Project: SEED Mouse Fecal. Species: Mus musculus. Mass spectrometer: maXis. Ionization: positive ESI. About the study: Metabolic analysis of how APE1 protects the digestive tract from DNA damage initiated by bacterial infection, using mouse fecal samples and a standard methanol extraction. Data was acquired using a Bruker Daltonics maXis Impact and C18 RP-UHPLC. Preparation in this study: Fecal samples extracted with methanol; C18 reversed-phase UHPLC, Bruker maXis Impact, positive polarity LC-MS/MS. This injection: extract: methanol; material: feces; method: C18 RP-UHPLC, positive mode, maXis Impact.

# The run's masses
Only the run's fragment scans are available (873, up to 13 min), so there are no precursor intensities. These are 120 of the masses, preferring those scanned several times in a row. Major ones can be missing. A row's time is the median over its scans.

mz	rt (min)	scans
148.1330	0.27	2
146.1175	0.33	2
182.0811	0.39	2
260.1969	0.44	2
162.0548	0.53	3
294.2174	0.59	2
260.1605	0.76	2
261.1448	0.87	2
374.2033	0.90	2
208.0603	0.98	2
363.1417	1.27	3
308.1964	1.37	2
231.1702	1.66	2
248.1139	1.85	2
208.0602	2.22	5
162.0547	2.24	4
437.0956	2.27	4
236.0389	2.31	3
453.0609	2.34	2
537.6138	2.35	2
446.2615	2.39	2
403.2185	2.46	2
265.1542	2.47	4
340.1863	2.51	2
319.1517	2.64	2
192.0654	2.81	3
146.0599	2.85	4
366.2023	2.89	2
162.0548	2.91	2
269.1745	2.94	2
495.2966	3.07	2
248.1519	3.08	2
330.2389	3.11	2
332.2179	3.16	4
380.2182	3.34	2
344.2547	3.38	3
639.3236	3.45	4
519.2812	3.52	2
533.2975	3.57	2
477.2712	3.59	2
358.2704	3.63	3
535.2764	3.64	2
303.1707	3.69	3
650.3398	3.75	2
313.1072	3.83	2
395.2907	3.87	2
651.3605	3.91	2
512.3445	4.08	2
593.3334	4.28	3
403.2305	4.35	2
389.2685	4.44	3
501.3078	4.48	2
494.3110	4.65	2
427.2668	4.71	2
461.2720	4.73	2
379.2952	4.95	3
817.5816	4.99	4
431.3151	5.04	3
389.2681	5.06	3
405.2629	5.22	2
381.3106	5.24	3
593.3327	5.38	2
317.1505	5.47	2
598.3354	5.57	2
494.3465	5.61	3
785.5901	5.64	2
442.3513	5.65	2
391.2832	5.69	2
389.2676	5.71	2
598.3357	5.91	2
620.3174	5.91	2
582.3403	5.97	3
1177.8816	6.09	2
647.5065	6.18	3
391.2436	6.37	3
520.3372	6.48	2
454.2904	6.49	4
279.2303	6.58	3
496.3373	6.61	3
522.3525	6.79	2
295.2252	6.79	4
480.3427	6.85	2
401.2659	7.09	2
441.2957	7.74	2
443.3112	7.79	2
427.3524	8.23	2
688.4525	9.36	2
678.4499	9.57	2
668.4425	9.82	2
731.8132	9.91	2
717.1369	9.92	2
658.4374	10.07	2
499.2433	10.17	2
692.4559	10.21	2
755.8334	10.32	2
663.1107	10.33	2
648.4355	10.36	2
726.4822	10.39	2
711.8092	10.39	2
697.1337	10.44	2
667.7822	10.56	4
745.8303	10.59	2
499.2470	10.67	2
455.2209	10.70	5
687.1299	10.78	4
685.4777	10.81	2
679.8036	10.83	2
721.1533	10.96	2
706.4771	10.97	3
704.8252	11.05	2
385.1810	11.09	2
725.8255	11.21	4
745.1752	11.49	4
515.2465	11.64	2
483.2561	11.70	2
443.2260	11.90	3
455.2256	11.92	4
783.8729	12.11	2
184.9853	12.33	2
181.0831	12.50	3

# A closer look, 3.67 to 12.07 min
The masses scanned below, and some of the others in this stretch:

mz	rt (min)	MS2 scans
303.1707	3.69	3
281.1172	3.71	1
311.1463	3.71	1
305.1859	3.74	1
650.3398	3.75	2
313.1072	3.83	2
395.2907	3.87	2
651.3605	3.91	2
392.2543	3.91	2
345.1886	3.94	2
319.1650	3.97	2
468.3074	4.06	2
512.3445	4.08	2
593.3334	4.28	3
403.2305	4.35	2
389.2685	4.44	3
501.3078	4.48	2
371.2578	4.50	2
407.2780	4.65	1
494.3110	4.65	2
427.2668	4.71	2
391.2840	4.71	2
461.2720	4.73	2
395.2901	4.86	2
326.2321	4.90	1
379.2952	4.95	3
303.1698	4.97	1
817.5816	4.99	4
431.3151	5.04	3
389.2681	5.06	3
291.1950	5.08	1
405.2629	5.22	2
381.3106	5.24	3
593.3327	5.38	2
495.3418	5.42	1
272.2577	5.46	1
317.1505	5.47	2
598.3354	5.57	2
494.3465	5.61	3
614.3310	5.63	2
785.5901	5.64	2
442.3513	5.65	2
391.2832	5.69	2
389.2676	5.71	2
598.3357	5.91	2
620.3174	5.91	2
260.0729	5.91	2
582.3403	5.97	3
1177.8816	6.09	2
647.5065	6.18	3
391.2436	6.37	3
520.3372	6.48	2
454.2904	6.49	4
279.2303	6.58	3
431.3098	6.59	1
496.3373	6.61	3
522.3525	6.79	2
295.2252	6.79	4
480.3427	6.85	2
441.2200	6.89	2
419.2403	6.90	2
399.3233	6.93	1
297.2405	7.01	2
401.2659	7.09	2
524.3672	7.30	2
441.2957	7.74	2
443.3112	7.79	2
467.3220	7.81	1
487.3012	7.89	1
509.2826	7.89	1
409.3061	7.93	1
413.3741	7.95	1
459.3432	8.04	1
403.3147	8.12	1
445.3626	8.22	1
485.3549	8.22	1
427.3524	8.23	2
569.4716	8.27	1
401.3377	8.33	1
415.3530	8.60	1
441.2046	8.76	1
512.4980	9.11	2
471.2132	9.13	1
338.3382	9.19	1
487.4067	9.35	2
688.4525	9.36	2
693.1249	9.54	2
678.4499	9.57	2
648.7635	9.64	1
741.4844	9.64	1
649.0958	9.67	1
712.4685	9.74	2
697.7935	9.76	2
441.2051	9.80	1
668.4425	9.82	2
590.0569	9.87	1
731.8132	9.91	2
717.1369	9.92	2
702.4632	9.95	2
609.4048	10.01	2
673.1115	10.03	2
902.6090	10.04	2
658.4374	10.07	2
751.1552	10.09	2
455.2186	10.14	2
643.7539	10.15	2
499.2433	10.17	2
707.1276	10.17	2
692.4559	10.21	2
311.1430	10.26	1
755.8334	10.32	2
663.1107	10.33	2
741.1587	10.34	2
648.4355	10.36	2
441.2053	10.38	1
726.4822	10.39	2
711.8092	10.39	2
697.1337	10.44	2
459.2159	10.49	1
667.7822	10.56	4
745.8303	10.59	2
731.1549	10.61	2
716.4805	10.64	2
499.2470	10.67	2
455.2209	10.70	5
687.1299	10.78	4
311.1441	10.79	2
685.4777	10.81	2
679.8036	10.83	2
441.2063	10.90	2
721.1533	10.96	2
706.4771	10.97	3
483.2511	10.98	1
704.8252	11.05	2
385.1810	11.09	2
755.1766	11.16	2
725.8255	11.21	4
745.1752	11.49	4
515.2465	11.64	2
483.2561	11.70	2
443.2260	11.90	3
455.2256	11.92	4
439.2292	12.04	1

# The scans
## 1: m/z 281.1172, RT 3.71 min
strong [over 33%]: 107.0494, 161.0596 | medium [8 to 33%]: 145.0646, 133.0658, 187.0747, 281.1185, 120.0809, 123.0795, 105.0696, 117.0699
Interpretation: By mass alone: 120.0809 C8H10N+, 117.0699 C9H9+, 105.0696 C8H9+. Often a marker: 120.0809 (phenylalanine immonium); isomers are possible. No confident formula. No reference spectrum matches.

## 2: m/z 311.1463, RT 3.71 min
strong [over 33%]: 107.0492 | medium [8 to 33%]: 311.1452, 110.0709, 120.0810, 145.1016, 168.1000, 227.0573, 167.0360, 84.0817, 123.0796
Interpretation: By mass alone: 145.1016 C11H13+, 120.0810 C8H10N+, 84.0817 C5H10N+. No confident formula. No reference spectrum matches.

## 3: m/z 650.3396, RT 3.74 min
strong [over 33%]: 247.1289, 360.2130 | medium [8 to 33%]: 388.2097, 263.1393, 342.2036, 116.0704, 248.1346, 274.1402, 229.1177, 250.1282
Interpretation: C31H48N5O10+; most likely C31H47N5O10 as [M+H]+. No structure assigned. Likely class: Carboxylic acids and derivatives.
Peak formulas, by exact mass: 263.1393 C14H19N2O3+; 247.1289 C10H19N2O5+; 229.1177 C10H17N2O4+; 116.0704 C5H10NO2+

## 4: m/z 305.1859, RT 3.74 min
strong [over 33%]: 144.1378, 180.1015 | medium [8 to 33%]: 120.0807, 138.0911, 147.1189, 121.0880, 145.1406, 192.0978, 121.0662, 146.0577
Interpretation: Best ion formula, uncertain: C17H25N2O3+.
Peak formulas, by exact mass: 180.1015 C10H14NO2+; 144.1378 C8H18NO+; 138.0911 C8H12NO+; 120.0807 C8H10N+

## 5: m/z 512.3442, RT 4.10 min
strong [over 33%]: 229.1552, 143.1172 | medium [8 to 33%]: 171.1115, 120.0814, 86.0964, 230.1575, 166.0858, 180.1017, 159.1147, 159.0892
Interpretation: C25H46N5O6+; most likely C25H45N5O6 as [M+H]+. No structure assigned. A better scan would help confirm this.
Peak formulas, by exact mass: 229.1552 C11H21N2O3+; 180.1017 C10H14NO2+; 171.1115 C8H15N2O2+; 166.0858 C9H12NO2+; 143.1172 C7H15N2O+; 120.0814 C8H10N+; 86.0964 C5H12N+

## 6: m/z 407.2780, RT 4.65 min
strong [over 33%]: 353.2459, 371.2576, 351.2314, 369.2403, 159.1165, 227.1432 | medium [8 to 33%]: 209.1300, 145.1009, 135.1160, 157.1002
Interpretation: Ion formula C24H39O5+; adduct and structure open. Likely class: Steroids and steroid derivatives.
Peak formulas, by exact mass: 371.2576 C24H35O3+; 353.2459 C24H33O2+; 209.1300 C16H17+; 159.1165 C12H15+; 157.1002 C12H13+; 145.1009 C11H13+; 135.1160 C10H15+

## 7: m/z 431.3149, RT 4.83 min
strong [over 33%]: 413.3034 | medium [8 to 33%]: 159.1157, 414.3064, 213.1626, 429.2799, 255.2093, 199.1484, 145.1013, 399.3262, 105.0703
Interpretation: [M+H-2H2O]+ of C27H46O6; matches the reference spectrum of CC(CCCC(CO)C(=O)O)C1CCC2C3C(O)CC4CC(O)CCC4(C)C3CC(O)C12C.
Peak formulas, by exact mass: 413.3034 C27H41O3+; 255.2093 C19H27+; 213.1626 C16H21+; 199.1484 C15H19+; 159.1157 C12H15+; 145.1013 C11H13+; 105.0703 C8H9+

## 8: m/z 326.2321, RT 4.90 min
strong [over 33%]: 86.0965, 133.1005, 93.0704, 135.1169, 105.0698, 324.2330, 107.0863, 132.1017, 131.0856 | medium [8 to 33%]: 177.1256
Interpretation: Ion formula C18H32NO4+; adduct and structure open. Likely class: Carboxylic acids and derivatives.
Peak formulas, by exact mass: 177.1256 C12H17O+; 135.1169 C10H15+; 133.1005 C10H13+; 132.1017 C6H14NO2+; 131.0856 C10H11+; 107.0863 C8H11+; 105.0698 C8H9+; 93.0704 C7H9+; 86.0965 C5H12N+
Ranked candidates for C18H31NO4 [M+H]+: N-<9,10-dihydrojasmonoyl>-(S)-isoleucine, CCCCCC1C(=O)CCC1CC(=O)NC(C(=O)O)C(C)CC: 0.21; not listed: 0.79

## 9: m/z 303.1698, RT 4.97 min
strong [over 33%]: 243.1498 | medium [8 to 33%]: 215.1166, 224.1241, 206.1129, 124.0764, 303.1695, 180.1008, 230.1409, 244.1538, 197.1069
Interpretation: C17H23N2O3+; most likely C17H22N2O3 as [M+H]+. No structure assigned.
Peak formulas, by exact mass: 303.1695 precursor; 243.1498 C15H19N2O+; 215.1166 C13H15N2O+; 197.1069 C13H13N2+; 180.1008 C10H14NO2+; 124.0764 C7H10NO+
Ranked candidates for C17H22N2O3 [M+H]+: CCC1=C(C)C(=O)NC1=Cc1[nH]c(C)c(CCC(=O)O)c1C: 0.14; CCC1=C(CC)C(=Cc2[nH]cc(CCC(=O)O)c2C)NC1=O: 0.05; CCC1=C(C)C(=O)NC1=Cc1cc(C)c(CCCC(=O)O)[nH]1: 0.03; not listed: 0.78

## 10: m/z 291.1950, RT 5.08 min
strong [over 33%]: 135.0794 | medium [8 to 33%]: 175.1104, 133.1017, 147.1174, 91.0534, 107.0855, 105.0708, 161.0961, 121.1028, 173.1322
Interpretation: Ion formula C18H27O3+; adduct and structure open.
Peak formulas, by exact mass: 175.1104 C12H15O+; 173.1322 C13H17+; 161.0961 C11H13O+; 147.1174 C11H15+; 135.0794 C9H11O+; 133.1017 C10H13+; 107.0855 C8H11+; 105.0708 C8H9+; 91.0534 C7H7+

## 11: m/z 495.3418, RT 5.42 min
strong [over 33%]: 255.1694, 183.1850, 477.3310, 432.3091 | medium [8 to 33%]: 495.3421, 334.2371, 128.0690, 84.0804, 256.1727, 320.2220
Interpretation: Best ion formula, uncertain: C27H47N2O6+.
Peak formulas, by exact mass: 495.3421 precursor; 477.3310 C27H45N2O5+; 432.3091 C26H42NO4+; 334.2371 C20H32NO3+; 320.2220 C19H30NO3+; 255.1694 C13H23N2O3+; 183.1850 C11H23N2+; 128.0690 C6H10NO2+; 84.0804 C5H10N+

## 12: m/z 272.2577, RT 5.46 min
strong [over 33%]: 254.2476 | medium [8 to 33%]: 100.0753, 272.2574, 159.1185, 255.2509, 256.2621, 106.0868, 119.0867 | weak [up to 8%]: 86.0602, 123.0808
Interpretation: C16H34NO2+; most likely C16H33NO2 as [M+H]+. No structure assigned.
Peak formulas, by exact mass: 272.2574 precursor; 254.2476 C16H32NO+; 123.0808 C8H11O+; 106.0868 C4H12NO2+; 100.0753 C5H10NO+; 86.0602 C4H8NO+
Ranked candidates for C16H33NO2 [M+H]+: CCCCCCCCCCCCN1CCOC(O)C1 (in silico): 0.11; not listed: 0.89

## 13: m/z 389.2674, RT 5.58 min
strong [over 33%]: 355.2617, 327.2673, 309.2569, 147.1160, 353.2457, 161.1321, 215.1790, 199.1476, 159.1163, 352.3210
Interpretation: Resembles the [M+H-H2O]+ spectrum of 12-Ketolithocholic acid (CC(CCC(=O)O)C1CCC2C3CCC4CC(O)CCC4(C)C3CC(=O)C12C, m/z 373.2737); the precursor differs by +O. 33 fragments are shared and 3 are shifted. Ion formula C24H37O4+. Likely change: an extra oxygen (hydroxylated or oxidized form). The formula is firmer than the structure.
Peak formulas, by exact mass: 353.2457 C24H33O2+; 327.2673 C23H35O+; 309.2569 C23H33+; 215.1790 C16H23+; 199.1476 C15H19+; 161.1321 C12H17+; 159.1163 C12H15+; 147.1160 C11H15+

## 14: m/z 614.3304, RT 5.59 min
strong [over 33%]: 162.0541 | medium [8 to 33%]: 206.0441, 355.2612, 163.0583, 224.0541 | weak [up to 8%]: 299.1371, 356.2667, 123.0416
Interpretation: Ranked ion formulas (unconfirmed): C32H49NNaO9+, score 0.09. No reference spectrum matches.

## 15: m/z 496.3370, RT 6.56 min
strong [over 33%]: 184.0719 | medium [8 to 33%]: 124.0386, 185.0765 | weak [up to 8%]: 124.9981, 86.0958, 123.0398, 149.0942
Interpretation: Ion formula C24H51NO7P+; adduct and structure open. Likely class: Glycerophospholipids.
Peak formulas, by exact mass: 184.0719 C5H15NO4P+; 124.9981 C2H6O4P+; 124.0386 C6H6NO2+; 86.0958 C5H12N+

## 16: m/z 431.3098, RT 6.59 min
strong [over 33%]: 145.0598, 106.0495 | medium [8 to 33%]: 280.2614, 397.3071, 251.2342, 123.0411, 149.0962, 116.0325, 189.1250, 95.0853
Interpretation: C22H43N2O6+; most likely C22H42N2O6 as [M+H]+. No structure assigned. Likely class: Carboxylic acids and derivatives.
Peak formulas, by exact mass: 280.2614 C18H34NO+; 251.2342 C17H31O+; 149.0962 C10H13O+; 145.0598 C5H9N2O3+; 116.0325 C4H6NO3+; 106.0495 C3H8NO3+; 95.0853 C7H11+

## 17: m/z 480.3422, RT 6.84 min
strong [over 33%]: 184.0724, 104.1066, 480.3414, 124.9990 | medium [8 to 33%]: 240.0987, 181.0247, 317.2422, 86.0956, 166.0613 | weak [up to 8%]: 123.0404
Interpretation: C24H51NO6P+; most likely C24H50NO6P as [M+H]+. No structure assigned. Likely class: Glycerophospholipids.
Peak formulas, by exact mass: 480.3414 precursor; 240.0987 C8H19NO5P+; 184.0724 C5H15NO4P+; 181.0247 C5H10O5P+; 166.0613 C5H13NO3P+; 124.9990 C2H6O4P+; 104.1066 C5H14NO+; 86.0956 C5H12N+

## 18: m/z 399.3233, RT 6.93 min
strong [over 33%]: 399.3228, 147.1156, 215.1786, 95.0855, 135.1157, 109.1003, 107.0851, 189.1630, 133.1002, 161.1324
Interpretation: Ion formula C27H43O2+; adduct and structure open. Likely class: Steroids and steroid derivatives.
Peak formulas, by exact mass: 399.3228 precursor; 215.1786 C16H23+; 189.1630 C14H21+; 161.1324 C12H17+; 147.1156 C11H15+; 135.1157 C10H15+; 133.1002 C10H13+; 109.1003 C8H13+; 107.0851 C8H11+; 95.0855 C7H11+

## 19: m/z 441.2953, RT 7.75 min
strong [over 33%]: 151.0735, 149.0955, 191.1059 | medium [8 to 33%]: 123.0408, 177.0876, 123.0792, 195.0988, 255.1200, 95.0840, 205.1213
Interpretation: Ion formula C28H41O4+; adduct and structure open. Likely class: Prenol lipids.
Peak formulas, by exact mass: 205.1213 C13H17O2+; 191.1059 C12H15O2+; 151.0735 C9H11O2+; 149.0955 C10H13O+; 123.0792 C8H11O+; 95.0840 C7H11+
Ranked candidates for C28H40O4 [M+H]+: 13'-carboxy-gamma-tocotrienol, CC(=CCCC(C)=CCCC1(C)CCc2cc(O)c(C)c(C)c2O1)CCC=C(C)C(=O)O: 0.32; CC(=CCCC(C)=CCCC1(C)CCc2c(C)c(O)cc(C)c2O1)CCC=C(C)C(=O)O: 0.05; not listed: 0.63

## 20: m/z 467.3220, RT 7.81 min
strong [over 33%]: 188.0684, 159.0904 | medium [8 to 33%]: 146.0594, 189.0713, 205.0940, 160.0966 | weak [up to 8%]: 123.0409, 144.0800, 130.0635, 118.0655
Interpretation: A weak lead: FA 18:2 amide of tryptophan, C29H42N2O3, [M+H]+.
Peak formulas, by exact mass: 188.0684 C11H10NO2+; 159.0904 C10H11N2+; 146.0594 C9H8NO+; 144.0800 C10H10N+; 130.0635 C9H8N+; 118.0655 C8H8N+

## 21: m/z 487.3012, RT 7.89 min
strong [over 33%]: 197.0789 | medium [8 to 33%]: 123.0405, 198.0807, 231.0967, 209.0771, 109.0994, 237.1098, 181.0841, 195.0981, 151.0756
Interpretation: Best ion formula, uncertain: C29H43O6+.
Peak formulas, by exact mass: 237.1098 C13H17O4+; 197.0789 C10H13O4+; 181.0841 C10H13O3+; 151.0756 C9H11O2+; 109.0994 C8H13+

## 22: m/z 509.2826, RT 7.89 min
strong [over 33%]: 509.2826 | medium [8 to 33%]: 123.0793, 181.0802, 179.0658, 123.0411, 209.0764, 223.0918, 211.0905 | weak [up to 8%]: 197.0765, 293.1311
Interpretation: Best ion formula, uncertain: C29H42NaO6+. Another ion of the same compound would help confirm this.
Peak formulas, by exact mass: 509.2826 precursor; 223.0918 C10H16NaO4+; 209.0764 C9H14NaO4+; 197.0765 C8H14NaO4+; 179.0658 C8H12NaO3+; 123.0793 C8H11O+; 123.0411 C5H8NaO2+

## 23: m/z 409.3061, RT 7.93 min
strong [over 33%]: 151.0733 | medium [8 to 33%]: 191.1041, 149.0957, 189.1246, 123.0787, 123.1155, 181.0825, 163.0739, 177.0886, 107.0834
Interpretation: Best ion formula, uncertain: C28H41O2+. A better scan would help confirm this. Much of the strong signal is not assigned to this ion.

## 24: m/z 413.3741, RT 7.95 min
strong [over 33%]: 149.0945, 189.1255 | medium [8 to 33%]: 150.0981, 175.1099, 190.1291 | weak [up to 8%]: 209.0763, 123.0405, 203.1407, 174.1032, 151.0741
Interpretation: [M+H-H2O]+ of C29H50O2; probably alpha-Tocopherol, Cc1c(C)c2c(c(C)c1O)CCC(C)(CCCC(C)CCCC(C)CCCC(C)C)O2 or a near isomer. A better scan would help confirm this.
Peak formulas, by exact mass: 203.1407 C14H19O+; 189.1255 C13H17O+; 175.1099 C12H15O+; 149.0945 C10H13O+

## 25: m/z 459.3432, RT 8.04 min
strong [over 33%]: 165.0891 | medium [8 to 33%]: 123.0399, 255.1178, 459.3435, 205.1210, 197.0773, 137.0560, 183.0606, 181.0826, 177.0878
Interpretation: Ion formula C29H47O4+; adduct and structure open. A better scan would help confirm this.
Peak formulas, by exact mass: 459.3435 precursor; 205.1210 C13H17O2+; 165.0891 C10H13O2+

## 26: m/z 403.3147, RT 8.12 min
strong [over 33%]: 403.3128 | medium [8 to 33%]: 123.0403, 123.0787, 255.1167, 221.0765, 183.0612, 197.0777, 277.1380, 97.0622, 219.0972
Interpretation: No confident formula. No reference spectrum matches.

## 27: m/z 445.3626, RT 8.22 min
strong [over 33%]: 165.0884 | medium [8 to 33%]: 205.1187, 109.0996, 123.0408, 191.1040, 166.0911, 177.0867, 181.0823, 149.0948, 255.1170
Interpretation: Best ion formula, uncertain: C29H49O3+. A better scan would help confirm this. Much of the strong signal is not assigned to this ion.

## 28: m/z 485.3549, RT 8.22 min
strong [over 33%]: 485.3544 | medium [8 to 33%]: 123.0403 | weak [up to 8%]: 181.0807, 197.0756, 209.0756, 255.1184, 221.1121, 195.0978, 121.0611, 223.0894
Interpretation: Best ion formula, uncertain: C29H50NaO4+. Another ion of the same compound would help confirm this.

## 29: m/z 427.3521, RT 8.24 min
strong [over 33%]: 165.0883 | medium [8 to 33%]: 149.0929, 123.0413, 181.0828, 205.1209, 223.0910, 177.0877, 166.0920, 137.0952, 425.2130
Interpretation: No confident formula. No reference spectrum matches.

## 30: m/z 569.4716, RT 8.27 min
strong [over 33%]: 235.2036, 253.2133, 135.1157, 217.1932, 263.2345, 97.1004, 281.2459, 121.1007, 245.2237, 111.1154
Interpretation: Best ion formula, uncertain: C34H65O6+. Another ion of the same compound would help confirm this.
Peak formulas, by exact mass: 281.2459 C18H33O2+; 263.2345 C18H31O+; 253.2133 C16H29O2+; 245.2237 C18H29+; 235.2036 C16H27O+; 217.1932 C16H25+; 135.1157 C10H15+; 121.1007 C9H13+; 111.1154 C8H15+; 97.1004 C7H13+

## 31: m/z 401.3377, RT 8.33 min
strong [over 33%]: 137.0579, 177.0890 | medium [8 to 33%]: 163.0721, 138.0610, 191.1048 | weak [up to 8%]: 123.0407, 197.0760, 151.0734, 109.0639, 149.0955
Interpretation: Best ion formula, uncertain: C27H45O2+. A better scan would help confirm this.
Peak formulas, by exact mass: 191.1048 C12H15O2+; 177.0890 C11H13O2+; 149.0955 C10H13O+; 137.0579 C8H9O2+; 109.0639 C7H9O+

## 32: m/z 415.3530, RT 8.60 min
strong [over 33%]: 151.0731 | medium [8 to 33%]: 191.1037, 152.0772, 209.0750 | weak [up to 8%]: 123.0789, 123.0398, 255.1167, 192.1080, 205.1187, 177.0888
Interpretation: Best ion formula, uncertain: C28H47O2+. A better scan would help confirm this. Much of the strong signal is not assigned to this ion.

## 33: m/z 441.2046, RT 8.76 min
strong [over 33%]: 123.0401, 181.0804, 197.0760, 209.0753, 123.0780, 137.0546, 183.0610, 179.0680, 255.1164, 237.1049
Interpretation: No confident formula. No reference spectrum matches.

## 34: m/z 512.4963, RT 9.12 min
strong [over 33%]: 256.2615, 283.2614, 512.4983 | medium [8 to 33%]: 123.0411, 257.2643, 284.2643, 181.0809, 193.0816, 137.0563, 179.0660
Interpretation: No confident formula. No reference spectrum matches.

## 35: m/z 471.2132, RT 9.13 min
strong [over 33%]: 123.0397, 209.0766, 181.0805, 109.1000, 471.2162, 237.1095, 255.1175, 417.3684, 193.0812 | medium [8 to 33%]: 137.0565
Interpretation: No confident formula. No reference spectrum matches.

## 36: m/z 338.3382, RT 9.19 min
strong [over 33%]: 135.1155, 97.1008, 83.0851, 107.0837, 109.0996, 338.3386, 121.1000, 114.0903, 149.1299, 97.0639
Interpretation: C22H44NO+; most likely C22H43NO as [M+H]+. No structure assigned. A better scan would help confirm this.
Peak formulas, by exact mass: 338.3386 precursor; 135.1155 C10H15+; 121.1000 C9H13+; 114.0903 C6H12NO+; 109.0996 C8H13+; 97.1008 C7H13+; 97.0639 C6H9O+; 83.0851 C6H11+

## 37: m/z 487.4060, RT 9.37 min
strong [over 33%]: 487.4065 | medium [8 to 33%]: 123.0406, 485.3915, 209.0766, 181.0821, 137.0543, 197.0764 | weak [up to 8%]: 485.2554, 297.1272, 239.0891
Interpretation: No confident formula. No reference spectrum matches.

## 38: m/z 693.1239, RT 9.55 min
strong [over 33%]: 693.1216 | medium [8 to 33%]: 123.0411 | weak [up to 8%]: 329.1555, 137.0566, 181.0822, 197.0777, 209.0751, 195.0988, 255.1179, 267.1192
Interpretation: No confident formula. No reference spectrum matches.

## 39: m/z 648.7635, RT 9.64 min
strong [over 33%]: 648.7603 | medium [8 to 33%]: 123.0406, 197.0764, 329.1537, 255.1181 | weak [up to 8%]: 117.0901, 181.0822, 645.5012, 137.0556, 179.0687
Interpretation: No confident formula. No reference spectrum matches.

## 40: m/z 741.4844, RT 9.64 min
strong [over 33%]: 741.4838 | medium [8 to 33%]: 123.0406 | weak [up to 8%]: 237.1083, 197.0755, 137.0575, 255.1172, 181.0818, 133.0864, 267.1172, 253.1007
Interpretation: No confident formula. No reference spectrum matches.

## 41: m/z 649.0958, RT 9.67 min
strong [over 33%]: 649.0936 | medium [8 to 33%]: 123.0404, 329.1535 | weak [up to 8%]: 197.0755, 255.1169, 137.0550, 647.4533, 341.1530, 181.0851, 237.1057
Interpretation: No confident formula. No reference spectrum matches.

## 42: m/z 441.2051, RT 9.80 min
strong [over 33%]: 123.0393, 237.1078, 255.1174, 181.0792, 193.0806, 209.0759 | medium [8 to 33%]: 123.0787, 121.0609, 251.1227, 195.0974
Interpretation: Best ion formula, uncertain: C20H34NaO9+. A better scan would help confirm this.

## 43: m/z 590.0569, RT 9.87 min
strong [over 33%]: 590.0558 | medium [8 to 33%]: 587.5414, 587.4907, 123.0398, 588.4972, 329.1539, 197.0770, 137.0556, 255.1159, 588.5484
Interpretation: Likely inorganic or metal-containing ion. A better scan would help confirm this.

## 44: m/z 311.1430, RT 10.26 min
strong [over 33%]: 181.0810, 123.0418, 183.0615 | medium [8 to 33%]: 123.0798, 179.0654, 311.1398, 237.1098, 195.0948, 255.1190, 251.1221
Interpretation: Precursor loses C2H4O2 to 251.1221. No confident formula. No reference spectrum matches.

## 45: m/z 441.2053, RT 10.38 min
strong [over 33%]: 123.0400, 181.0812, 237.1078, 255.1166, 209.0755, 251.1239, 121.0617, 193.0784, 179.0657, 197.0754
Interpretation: C20H34NaO9+; most likely C20H34O9 as [M+Na]+. No structure assigned. A better scan would help confirm this.
Peak formulas, by exact mass: 251.1239 C12H20NaO4+; 237.1078 C11H18NaO4+; 123.0400 C5H8NaO2+; 121.0617 C6H10NaO+

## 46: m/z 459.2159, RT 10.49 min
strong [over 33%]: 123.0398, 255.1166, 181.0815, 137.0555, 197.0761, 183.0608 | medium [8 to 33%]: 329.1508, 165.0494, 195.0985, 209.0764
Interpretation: Best ion formula, uncertain: C20H36NaO10+. Another ion of the same compound would help confirm this.
Peak formulas, by exact mass: 209.0764 C9H14NaO4+; 197.0761 C8H14NaO4+; 195.0985 C9H16NaO3+; 183.0608 C7H12NaO4+; 181.0815 C8H14NaO3+; 137.0555 C6H10NaO2+; 123.0398 C5H8NaO2+

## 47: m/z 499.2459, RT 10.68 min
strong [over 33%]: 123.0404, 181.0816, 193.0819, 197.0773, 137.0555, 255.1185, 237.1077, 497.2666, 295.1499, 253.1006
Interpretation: Best ion formula, uncertain: C23H40NaO10+. A better scan would help confirm this.
Peak formulas, by exact mass: 295.1499 C14H24NaO5+; 255.1185 C11H20NaO5+; 253.1006 C20H13+; 237.1077 C11H18NaO4+; 197.0773 C8H14NaO4+; 193.0819 C9H14NaO3+; 181.0816 C8H14NaO3+; 137.0555 C6H10NaO2+; 123.0404 C5H8NaO2+

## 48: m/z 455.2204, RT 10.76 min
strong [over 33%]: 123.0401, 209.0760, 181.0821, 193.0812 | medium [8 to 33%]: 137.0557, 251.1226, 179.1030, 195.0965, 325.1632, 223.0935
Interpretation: Best ion formula, uncertain: C21H36NaO9+. A better scan would help confirm this.
Peak formulas, by exact mass: 251.1226 C12H20NaO4+; 223.0935 C10H16NaO4+; 209.0760 C9H14NaO4+; 193.0812 C9H14NaO3+; 181.0821 C8H14NaO3+; 179.1030 C9H16NaO2+; 137.0557 C6H10NaO2+; 123.0401 C5H8NaO2+

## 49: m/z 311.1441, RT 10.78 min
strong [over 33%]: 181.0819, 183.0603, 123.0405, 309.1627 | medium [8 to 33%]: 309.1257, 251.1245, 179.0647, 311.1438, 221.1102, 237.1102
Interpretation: Best ion formula, uncertain: C14H24NaO6+. The call may need more than this one scan.
Peak formulas, by exact mass: 311.1438 precursor; 251.1245 C12H20NaO4+; 181.0819 C8H14NaO3+; 123.0405 C5H8NaO2+

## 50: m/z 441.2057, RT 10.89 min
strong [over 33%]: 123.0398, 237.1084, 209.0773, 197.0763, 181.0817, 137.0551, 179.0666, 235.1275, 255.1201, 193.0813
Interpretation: Best ion formula, uncertain: C20H34NaO9+. A better scan would help confirm this.
Peak formulas, by exact mass: 237.1084 C11H18NaO4+; 209.0773 C9H14NaO4+; 197.0763 C8H14NaO4+; 193.0813 C9H14NaO3+; 181.0817 C8H14NaO3+; 179.0666 C8H12NaO3+

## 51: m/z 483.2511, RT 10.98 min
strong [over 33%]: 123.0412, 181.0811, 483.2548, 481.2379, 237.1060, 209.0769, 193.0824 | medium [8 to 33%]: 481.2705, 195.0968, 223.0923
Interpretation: Best ion formula, uncertain: C23H40NaO9+. A better scan would help confirm this.
Peak formulas, by exact mass: 483.2548 precursor; 223.0923 C10H16NaO4+; 209.0769 C9H14NaO4+; 195.0968 C9H16NaO3+; 193.0824 C9H14NaO3+; 123.0412 C5H8NaO2+

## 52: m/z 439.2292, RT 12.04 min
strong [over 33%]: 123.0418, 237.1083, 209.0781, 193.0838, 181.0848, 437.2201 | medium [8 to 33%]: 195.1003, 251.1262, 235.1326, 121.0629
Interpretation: Ranked ion formulas (unconfirmed): C21H36NaO8+, score 0.19. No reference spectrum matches.

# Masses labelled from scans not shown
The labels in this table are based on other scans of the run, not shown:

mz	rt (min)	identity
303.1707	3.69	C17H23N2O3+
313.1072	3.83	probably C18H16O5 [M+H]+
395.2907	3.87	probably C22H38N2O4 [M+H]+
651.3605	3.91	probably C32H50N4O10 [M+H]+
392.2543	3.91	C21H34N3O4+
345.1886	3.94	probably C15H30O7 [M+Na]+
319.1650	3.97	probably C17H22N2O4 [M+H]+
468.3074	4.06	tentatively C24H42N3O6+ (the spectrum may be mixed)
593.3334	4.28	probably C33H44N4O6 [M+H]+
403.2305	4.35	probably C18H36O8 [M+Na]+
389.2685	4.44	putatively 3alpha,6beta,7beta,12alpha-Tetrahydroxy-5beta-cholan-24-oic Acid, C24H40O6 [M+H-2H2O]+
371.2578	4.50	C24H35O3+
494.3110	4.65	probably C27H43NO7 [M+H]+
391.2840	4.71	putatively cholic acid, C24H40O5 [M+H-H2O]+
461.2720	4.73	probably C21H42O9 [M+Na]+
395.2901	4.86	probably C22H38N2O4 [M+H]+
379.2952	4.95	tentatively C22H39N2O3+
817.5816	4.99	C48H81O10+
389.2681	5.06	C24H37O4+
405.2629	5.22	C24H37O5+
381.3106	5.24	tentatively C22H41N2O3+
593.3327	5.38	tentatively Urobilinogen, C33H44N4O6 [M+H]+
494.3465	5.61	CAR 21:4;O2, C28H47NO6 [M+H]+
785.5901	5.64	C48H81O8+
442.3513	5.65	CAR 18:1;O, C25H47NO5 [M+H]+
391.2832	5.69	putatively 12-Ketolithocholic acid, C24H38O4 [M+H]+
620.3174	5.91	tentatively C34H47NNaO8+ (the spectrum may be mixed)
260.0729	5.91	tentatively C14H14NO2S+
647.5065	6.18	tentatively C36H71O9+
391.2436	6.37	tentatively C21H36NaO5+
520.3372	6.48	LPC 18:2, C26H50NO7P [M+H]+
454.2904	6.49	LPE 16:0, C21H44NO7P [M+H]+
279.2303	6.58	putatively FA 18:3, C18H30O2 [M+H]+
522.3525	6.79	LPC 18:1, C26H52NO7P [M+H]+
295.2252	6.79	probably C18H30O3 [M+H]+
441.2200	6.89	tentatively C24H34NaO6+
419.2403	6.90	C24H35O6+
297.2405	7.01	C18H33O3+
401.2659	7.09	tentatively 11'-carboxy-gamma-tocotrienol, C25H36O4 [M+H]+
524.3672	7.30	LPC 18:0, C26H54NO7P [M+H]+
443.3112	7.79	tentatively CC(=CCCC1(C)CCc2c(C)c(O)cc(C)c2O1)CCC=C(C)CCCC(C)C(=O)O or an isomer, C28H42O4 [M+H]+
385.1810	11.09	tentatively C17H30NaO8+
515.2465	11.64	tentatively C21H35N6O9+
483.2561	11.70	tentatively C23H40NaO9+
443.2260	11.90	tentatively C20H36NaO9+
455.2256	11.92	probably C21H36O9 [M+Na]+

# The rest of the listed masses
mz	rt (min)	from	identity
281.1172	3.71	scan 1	not assigned
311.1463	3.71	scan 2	not assigned
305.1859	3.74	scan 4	tentatively C17H25N2O3+
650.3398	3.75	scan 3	probably C31H47N5O10 [M+H]+
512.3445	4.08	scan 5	probably C25H45N5O6 [M+H]+
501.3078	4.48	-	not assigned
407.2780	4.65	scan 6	C24H39O5+
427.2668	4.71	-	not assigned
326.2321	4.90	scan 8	C18H32NO4+
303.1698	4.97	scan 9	probably C17H22N2O3 [M+H]+
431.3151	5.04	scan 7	putatively CC(CCCC(CO)C(=O)O)C1CCC2C3C(O)CC4CC(O)CCC4(C)C3CC(O)C12C, C27H46O6 [M+H-2H2O]+
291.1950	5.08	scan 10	C18H27O3+
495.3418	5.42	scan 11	tentatively C27H47N2O6+
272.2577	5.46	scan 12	probably C16H33NO2 [M+H]+
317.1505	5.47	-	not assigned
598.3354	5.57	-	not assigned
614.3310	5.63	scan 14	not assigned
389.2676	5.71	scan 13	C24H37O4+
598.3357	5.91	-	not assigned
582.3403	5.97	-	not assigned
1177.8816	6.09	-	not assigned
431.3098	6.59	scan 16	probably C22H42N2O6 [M+H]+
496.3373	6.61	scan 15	C24H51NO7P+
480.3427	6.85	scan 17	probably C24H50NO6P [M+H]+
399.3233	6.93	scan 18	C27H43O2+
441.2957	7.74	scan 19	C28H41O4+
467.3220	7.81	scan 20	tentatively FA 18:2 amide of tryptophan, C29H42N2O3 [M+H]+
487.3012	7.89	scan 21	tentatively C29H43O6+
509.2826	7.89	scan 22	tentatively C29H42NaO6+
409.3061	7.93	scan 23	tentatively C28H41O2+ (the spectrum may be mixed)
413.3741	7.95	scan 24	likely alpha-Tocopherol or an isomer, C29H50O2 [M+H-H2O]+
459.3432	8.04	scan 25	probably C29H47O4+
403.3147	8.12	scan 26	not assigned
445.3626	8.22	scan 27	tentatively C29H49O3+ (the spectrum may be mixed)
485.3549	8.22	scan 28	tentatively C29H50NaO4+
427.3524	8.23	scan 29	not assigned
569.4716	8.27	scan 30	tentatively C34H65O6+
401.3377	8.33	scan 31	tentatively C27H45O2+
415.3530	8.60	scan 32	tentatively C28H47O2+ (the spectrum may be mixed)
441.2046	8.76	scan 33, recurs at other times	not assigned (perhaps background, or a peak's tail)
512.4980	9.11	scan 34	not assigned
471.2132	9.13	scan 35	not assigned
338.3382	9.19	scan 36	probably C22H43NO [M+H]+
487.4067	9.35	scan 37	not assigned
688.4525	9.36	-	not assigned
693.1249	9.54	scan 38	not assigned
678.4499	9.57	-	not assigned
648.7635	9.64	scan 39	not assigned
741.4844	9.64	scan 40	not assigned
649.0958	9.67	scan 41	not assigned
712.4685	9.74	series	likely an ethoxylated polymer, one of a series 44.026 Da apart in neutral mass
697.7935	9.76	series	likely an ethoxylated polymer, one of a series 44.026 Da apart in neutral mass
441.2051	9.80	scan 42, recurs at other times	tentatively C20H34NaO9+ (perhaps background, or a peak's tail)
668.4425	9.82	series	likely an ethoxylated polymer, one of a series 44.026 Da apart in neutral mass
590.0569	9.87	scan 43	probably an inorganic or metal-containing ion
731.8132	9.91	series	likely an ethoxylated polymer, one of a series 44.026 Da apart in neutral mass
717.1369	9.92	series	likely an ethoxylated polymer, one of a series 44.026 Da apart in neutral mass
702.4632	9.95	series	likely an ethoxylated polymer, one of a series 44.026 Da apart in neutral mass
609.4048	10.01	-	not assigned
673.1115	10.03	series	likely an ethoxylated polymer, one of a series 44.026 Da apart in neutral mass
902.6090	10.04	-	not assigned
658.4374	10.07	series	likely an ethoxylated polymer, one of a series 44.026 Da apart in neutral mass
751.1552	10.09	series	likely an ethoxylated polymer, one of a series 44.026 Da apart in neutral mass
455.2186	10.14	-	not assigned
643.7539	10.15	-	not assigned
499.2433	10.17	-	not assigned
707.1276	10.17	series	likely an ethoxylated polymer, one of a series 44.026 Da apart in neutral mass
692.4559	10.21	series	likely an ethoxylated polymer, one of a series 44.026 Da apart in neutral mass
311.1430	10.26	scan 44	not assigned
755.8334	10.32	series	likely an ethoxylated polymer, one of a series 44.026 Da apart in neutral mass
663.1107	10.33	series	likely an ethoxylated polymer, one of a series 44.026 Da apart in neutral mass
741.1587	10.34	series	likely an ethoxylated polymer, one of a series 44.026 Da apart in neutral mass
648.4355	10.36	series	likely an ethoxylated polymer, one of a series 44.026 Da apart in neutral mass
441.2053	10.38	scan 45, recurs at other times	probably C20H34O9 [M+Na]+ (perhaps background, or a peak's tail)
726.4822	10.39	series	likely an ethoxylated polymer, one of a series 44.026 Da apart in neutral mass
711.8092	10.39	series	likely an ethoxylated polymer, one of a series 44.026 Da apart in neutral mass
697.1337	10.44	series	likely an ethoxylated polymer, one of a series 44.026 Da apart in neutral mass
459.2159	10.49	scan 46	tentatively C20H36NaO10+
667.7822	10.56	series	likely an ethoxylated polymer, one of a series 44.026 Da apart in neutral mass
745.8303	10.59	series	likely an ethoxylated polymer, one of a series 44.026 Da apart in neutral mass
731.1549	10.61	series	likely an ethoxylated polymer, one of a series 44.026 Da apart in neutral mass
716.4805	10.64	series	likely an ethoxylated polymer, one of a series 44.026 Da apart in neutral mass
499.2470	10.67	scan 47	tentatively C23H40NaO10+
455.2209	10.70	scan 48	tentatively C21H36NaO9+
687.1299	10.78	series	likely an ethoxylated polymer, one of a series 44.026 Da apart in neutral mass
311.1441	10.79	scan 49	tentatively C14H24NaO6+
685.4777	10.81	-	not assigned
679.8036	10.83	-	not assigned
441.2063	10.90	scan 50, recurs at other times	tentatively C20H34NaO9+ (perhaps background, or a peak's tail)
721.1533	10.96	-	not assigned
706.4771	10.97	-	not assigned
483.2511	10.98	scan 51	tentatively C23H40NaO9+
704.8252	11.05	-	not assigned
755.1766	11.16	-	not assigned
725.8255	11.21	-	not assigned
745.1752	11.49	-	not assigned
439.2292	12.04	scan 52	not assigned